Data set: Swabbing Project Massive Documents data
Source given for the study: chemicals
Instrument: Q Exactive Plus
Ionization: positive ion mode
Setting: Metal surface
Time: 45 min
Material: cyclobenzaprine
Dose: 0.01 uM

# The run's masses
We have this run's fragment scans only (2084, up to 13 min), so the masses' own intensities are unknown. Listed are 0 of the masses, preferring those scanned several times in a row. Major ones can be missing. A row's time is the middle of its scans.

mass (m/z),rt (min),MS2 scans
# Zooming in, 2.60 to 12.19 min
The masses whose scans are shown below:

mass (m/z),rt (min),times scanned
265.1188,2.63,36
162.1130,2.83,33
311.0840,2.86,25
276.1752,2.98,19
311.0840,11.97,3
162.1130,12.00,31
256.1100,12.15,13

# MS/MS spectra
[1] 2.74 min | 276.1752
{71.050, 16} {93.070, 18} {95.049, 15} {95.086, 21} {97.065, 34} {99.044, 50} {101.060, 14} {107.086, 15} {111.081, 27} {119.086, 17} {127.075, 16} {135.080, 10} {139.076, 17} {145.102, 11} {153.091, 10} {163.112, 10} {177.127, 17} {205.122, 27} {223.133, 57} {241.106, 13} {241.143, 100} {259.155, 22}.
Fragments with one fitting formula: 145.102 C11H13+, 119.086 C9H11+, 95.086 C7H11+, 93.070 C7H9+, 71.050 C4H7O+.

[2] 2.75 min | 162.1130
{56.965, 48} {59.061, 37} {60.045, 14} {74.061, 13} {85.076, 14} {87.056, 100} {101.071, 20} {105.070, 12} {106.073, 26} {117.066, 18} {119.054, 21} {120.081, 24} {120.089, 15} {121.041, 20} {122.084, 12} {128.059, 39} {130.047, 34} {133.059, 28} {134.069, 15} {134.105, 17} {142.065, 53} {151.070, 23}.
Best ion formula, uncertain: C7H16NO3+. A better scan would help confirm this. Some main peaks are unassigned, so the spectrum may be mixed.

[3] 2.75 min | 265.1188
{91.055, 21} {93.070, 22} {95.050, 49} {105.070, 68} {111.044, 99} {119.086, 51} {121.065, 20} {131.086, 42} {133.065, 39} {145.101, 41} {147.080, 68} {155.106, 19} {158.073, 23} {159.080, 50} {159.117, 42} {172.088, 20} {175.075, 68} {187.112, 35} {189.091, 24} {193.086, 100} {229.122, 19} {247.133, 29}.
Likely Phenylacetylglutamine, NC(=O)CCC(NC(=O)Cc1ccccc1)C(=O)O (C13H16N2O4, [M+H]+). A better scan would help confirm this.
Annotated peaks: 91.055 = C7H7+ benzyl/tropylium | 93.070 = C7H9+ (*Cc1ccccc1) | 95.050 = C6H7O+ | 105.070 = C8H9+ | 111.044 = C6H7O2+ | 119.086 = C9H11+ | 121.065 = C8H9O+ (*C(=O)Cc1ccccc1) | 131.086 = C10H11+ | 133.065 = C9H9O+ | 145.101 = C11H13+ | 147.080 = C10H11O+ | 155.106 = C9H15O2+ | 158.073 = C11H10O+• | 159.080 = C11H11O+ | 159.117 = C12H15+ | 172.088 = C12H12O+• | 175.075 = C11H11O2+ loss of C2H6N2O2 | 189.091 = C12H13O2+ loss of CH4N2O2 | 193.086 = C11H13O3+ loss of C2H4N2O
Possible structures for C13H16N2O4 [M+H]+ (probability): Phenylacetylglutamine, NC(=O)CCC(NC(=O)Cc1ccccc1)C(=O)O: 72% | something else: 28%

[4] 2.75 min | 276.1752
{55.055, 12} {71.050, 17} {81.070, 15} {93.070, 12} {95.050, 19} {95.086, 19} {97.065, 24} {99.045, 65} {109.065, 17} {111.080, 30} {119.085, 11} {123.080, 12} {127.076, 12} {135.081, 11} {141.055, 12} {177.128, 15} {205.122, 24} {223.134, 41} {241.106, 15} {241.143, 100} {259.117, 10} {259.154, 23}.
Fragments with one fitting formula: 119.085 C9H11+, 95.086 C7H11+, 93.070 C7H9+, 81.070 C6H9+, 71.050 C4H7O+, 55.055 C4H7+.

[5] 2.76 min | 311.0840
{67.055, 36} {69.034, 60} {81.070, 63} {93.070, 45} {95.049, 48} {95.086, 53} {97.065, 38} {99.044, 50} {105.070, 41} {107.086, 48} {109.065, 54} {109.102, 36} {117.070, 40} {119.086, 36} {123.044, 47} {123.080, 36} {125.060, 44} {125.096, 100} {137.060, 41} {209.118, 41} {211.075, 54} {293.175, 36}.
Tentative formulas, best first: C18H16O3P+ 0.52; C19H16ClO2+ 0.43. The first would be C18H15O3P as [M+H]+. If C18H16O3P+: fragment formulas: 119.086 C9H11+, 117.070 C9H9+, 107.086 C8H11+, 105.070 C8H9+, 93.070 C7H9+, 81.070 C6H9+, 67.055 C5H7+.

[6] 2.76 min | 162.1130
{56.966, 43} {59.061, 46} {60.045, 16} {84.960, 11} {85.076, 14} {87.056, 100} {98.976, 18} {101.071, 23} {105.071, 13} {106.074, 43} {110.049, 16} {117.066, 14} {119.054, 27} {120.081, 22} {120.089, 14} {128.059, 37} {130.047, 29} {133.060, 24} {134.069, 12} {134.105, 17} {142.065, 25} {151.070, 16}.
Best ion formula, uncertain: C7H16NO3+. A better scan would help confirm this. Some main peaks are unassigned, so the spectrum may be mixed.

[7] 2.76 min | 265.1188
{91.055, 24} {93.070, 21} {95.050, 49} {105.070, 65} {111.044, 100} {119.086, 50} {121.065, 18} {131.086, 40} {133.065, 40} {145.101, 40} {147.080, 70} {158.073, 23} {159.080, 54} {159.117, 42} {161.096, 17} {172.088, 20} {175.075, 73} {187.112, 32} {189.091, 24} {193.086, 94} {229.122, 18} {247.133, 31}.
Likely Phenylacetylglutamine, NC(=O)CCC(NC(=O)Cc1ccccc1)C(=O)O (C13H16N2O4, [M+H]+). Likely class: Carboxylic acids and derivatives. A better scan would help confirm this.
Annotated peaks: 91.055 = C7H7+ benzyl/tropylium | 93.070 = C7H9+ (*Cc1ccccc1) | 95.050 = C6H7O+ | 105.070 = C8H9+ | 111.044 = C6H7O2+ | 119.086 = C9H11+ | 121.065 = C8H9O+ (*C(=O)Cc1ccccc1) | 131.086 = C10H11+ | 133.065 = C9H9O+ | 145.101 = C11H13+ | 147.080 = C10H11O+ | 158.073 = C11H10O+• | 159.080 = C11H11O+ | 159.117 = C12H15+ | 161.096 = C11H13O+ | 172.088 = C12H12O+• | 175.075 = C11H11O2+ loss of C2H6N2O2 | 189.091 = C12H13O2+ loss of CH4N2O2 | 193.086 = C11H13O3+ loss of C2H4N2O
Possible structures for C13H16N2O4 [M+H]+ (probability): Phenylacetylglutamine, NC(=O)CCC(NC(=O)Cc1ccccc1)C(=O)O: 72% | something else: 28%

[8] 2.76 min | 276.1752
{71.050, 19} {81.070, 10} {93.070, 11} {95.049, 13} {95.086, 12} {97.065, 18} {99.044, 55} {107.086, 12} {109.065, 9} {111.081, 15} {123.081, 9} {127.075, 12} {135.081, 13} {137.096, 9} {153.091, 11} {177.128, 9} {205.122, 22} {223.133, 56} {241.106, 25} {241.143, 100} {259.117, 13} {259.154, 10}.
Fragments with one fitting formula: 95.086 C7H11+, 93.070 C7H9+, 81.070 C6H9+, 71.050 C4H7O+.

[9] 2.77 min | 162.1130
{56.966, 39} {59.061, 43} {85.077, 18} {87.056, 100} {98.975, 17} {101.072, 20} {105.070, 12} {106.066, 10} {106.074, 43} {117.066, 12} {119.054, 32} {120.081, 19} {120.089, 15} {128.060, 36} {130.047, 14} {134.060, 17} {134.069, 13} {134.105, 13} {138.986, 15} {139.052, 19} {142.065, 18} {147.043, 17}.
Best ion formula, uncertain: C7H16NO3+. A better scan would help confirm this. Some main peaks are unassigned, so the spectrum may be mixed.

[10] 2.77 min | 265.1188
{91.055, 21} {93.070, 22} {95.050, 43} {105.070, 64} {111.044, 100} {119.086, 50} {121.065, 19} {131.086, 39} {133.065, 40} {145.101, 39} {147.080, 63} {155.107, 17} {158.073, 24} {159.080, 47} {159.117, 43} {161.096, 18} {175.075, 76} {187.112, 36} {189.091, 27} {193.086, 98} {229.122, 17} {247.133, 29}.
Likely Phenylacetylglutamine, NC(=O)CCC(NC(=O)Cc1ccccc1)C(=O)O (C13H16N2O4, [M+H]+). Likely class: Carboxylic acids and derivatives. A better scan would help confirm this.
Annotated peaks: 91.055 = C7H7+ benzyl/tropylium | 93.070 = C7H9+ (*Cc1ccccc1) | 95.050 = C6H7O+ | 105.070 = C8H9+ | 111.044 = C6H7O2+ | 119.086 = C9H11+ | 121.065 = C8H9O+ (*C(=O)Cc1ccccc1) | 131.086 = C10H11+ | 133.065 = C9H9O+ | 145.101 = C11H13+ | 147.080 = C10H11O+ | 155.107 = C9H15O2+ | 158.073 = C11H10O+• | 159.080 = C11H11O+ | 159.117 = C12H15+ | 161.096 = C11H13O+ | 175.075 = C11H11O2+ loss of C2H6N2O2 | 189.091 = C12H13O2+ loss of CH4N2O2 | 193.086 = C11H13O3+ loss of C2H4N2O
Possible structures for C13H16N2O4 [M+H]+ (probability): Phenylacetylglutamine, NC(=O)CCC(NC(=O)Cc1ccccc1)C(=O)O: 72% | something else: 28%

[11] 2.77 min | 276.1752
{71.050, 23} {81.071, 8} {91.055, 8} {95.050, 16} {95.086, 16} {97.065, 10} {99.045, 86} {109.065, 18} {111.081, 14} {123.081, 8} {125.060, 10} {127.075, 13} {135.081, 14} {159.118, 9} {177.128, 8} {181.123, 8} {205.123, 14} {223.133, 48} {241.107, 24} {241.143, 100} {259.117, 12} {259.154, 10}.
Fragments with one fitting formula: 159.118 C12H15+, 95.086 C7H11+, 91.055 C7H7+, 81.071 C6H9+, 71.050 C4H7O+.

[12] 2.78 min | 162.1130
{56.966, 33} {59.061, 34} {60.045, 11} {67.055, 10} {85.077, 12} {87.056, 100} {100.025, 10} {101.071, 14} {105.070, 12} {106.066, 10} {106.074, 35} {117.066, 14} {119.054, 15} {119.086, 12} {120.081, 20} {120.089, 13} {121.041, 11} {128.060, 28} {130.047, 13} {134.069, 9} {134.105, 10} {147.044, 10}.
Best ion formula, uncertain: C7H16NO3+. A better scan would help confirm this. Some main peaks are unassigned, so the spectrum may be mixed.

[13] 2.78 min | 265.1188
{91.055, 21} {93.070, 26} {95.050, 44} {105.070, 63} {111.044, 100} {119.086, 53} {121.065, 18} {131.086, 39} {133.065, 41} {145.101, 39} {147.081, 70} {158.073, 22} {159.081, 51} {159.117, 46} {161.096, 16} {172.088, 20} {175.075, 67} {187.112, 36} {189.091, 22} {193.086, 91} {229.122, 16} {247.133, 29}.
Likely Phenylacetylglutamine, NC(=O)CCC(NC(=O)Cc1ccccc1)C(=O)O (C13H16N2O4, [M+H]+). A better scan would help confirm this.
Annotated peaks: 91.055 = C7H7+ benzyl/tropylium | 93.070 = C7H9+ (*Cc1ccccc1) | 95.050 = C6H7O+ | 105.070 = C8H9+ | 111.044 = C6H7O2+ | 119.086 = C9H11+ | 121.065 = C8H9O+ (*C(=O)Cc1ccccc1) | 131.086 = C10H11+ | 133.065 = C9H9O+ | 145.101 = C11H13+ | 147.081 = C10H11O+ | 158.073 = C11H10O+• | 159.081 = C11H11O+ | 159.117 = C12H15+ | 161.096 = C11H13O+ | 172.088 = C12H12O+• | 175.075 = C11H11O2+ loss of C2H6N2O2 | 189.091 = C12H13O2+ loss of CH4N2O2 | 193.086 = C11H13O3+ loss of C2H4N2O
Possible structures for C13H16N2O4 [M+H]+ (probability): Phenylacetylglutamine, NC(=O)CCC(NC(=O)Cc1ccccc1)C(=O)O: 72% | something else: 28%

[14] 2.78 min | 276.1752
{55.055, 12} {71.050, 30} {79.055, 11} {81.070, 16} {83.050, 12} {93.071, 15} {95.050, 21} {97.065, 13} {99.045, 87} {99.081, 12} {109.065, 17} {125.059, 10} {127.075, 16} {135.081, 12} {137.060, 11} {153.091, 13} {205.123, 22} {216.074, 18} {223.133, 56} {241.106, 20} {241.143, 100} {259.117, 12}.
Fragments with one fitting formula: 99.081 C6H11O+, 97.065 C6H9O+, 93.071 C7H9+, 81.070 C6H9+, 79.055 C6H7+, 71.050 C4H7O+, 55.055 C4H7+.

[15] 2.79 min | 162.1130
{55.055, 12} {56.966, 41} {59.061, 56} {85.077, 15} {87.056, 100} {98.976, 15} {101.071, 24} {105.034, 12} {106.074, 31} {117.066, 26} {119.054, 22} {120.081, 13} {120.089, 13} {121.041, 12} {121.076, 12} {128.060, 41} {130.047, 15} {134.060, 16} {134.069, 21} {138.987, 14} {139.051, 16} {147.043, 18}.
Best ion formula, uncertain: C7H16NO3+. A better scan would help confirm this. Some main peaks are unassigned, so the spectrum may be mixed.

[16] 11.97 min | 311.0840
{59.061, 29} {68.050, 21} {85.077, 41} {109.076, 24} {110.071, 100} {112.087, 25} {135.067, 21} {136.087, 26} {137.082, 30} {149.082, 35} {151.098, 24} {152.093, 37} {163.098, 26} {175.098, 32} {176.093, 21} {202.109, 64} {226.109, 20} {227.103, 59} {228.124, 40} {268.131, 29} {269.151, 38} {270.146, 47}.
Fragments with one fitting formula: 109.076 C6H9N2+, 85.077 C4H9N2+, 68.050 C4H6N+, 59.061 C2H7N2+.

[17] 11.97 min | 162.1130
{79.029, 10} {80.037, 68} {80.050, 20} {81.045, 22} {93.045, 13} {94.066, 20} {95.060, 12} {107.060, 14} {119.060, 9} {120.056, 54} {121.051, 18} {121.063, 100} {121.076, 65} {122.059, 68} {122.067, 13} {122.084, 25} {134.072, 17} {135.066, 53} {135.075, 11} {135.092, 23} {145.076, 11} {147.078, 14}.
The ion is C7H16NO3+. A better scan would help confirm this.

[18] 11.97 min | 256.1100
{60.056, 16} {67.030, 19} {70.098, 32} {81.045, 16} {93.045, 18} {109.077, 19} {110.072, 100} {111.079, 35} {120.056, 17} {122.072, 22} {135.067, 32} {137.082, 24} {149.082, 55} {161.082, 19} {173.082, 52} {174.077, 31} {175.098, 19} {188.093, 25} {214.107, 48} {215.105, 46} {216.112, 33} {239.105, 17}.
Reads as inorganic or metal-containing ion. A better scan would help confirm this.

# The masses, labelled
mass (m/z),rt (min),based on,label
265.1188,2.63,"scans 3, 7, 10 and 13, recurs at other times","likely Phenylacetylglutamine, C13H16N2O4 [M+H]+ (perhaps background, or a peak's tail)"
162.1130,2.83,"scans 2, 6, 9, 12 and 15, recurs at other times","tentatively C7H16NO3+ (the spectrum may be mixed) (perhaps background, or a peak's tail)"
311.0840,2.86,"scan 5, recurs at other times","unknown (perhaps background, or a peak's tail)"
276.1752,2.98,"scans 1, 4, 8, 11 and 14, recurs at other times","unknown (perhaps background, or a peak's tail)"
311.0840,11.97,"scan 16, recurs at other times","unknown (perhaps background, or a peak's tail)"
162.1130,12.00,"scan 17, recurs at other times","probably C7H16NO3+ (perhaps background, or a peak's tail)"
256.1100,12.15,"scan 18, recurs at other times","probably an inorganic or metal-containing ion (perhaps background, or a peak's tail)"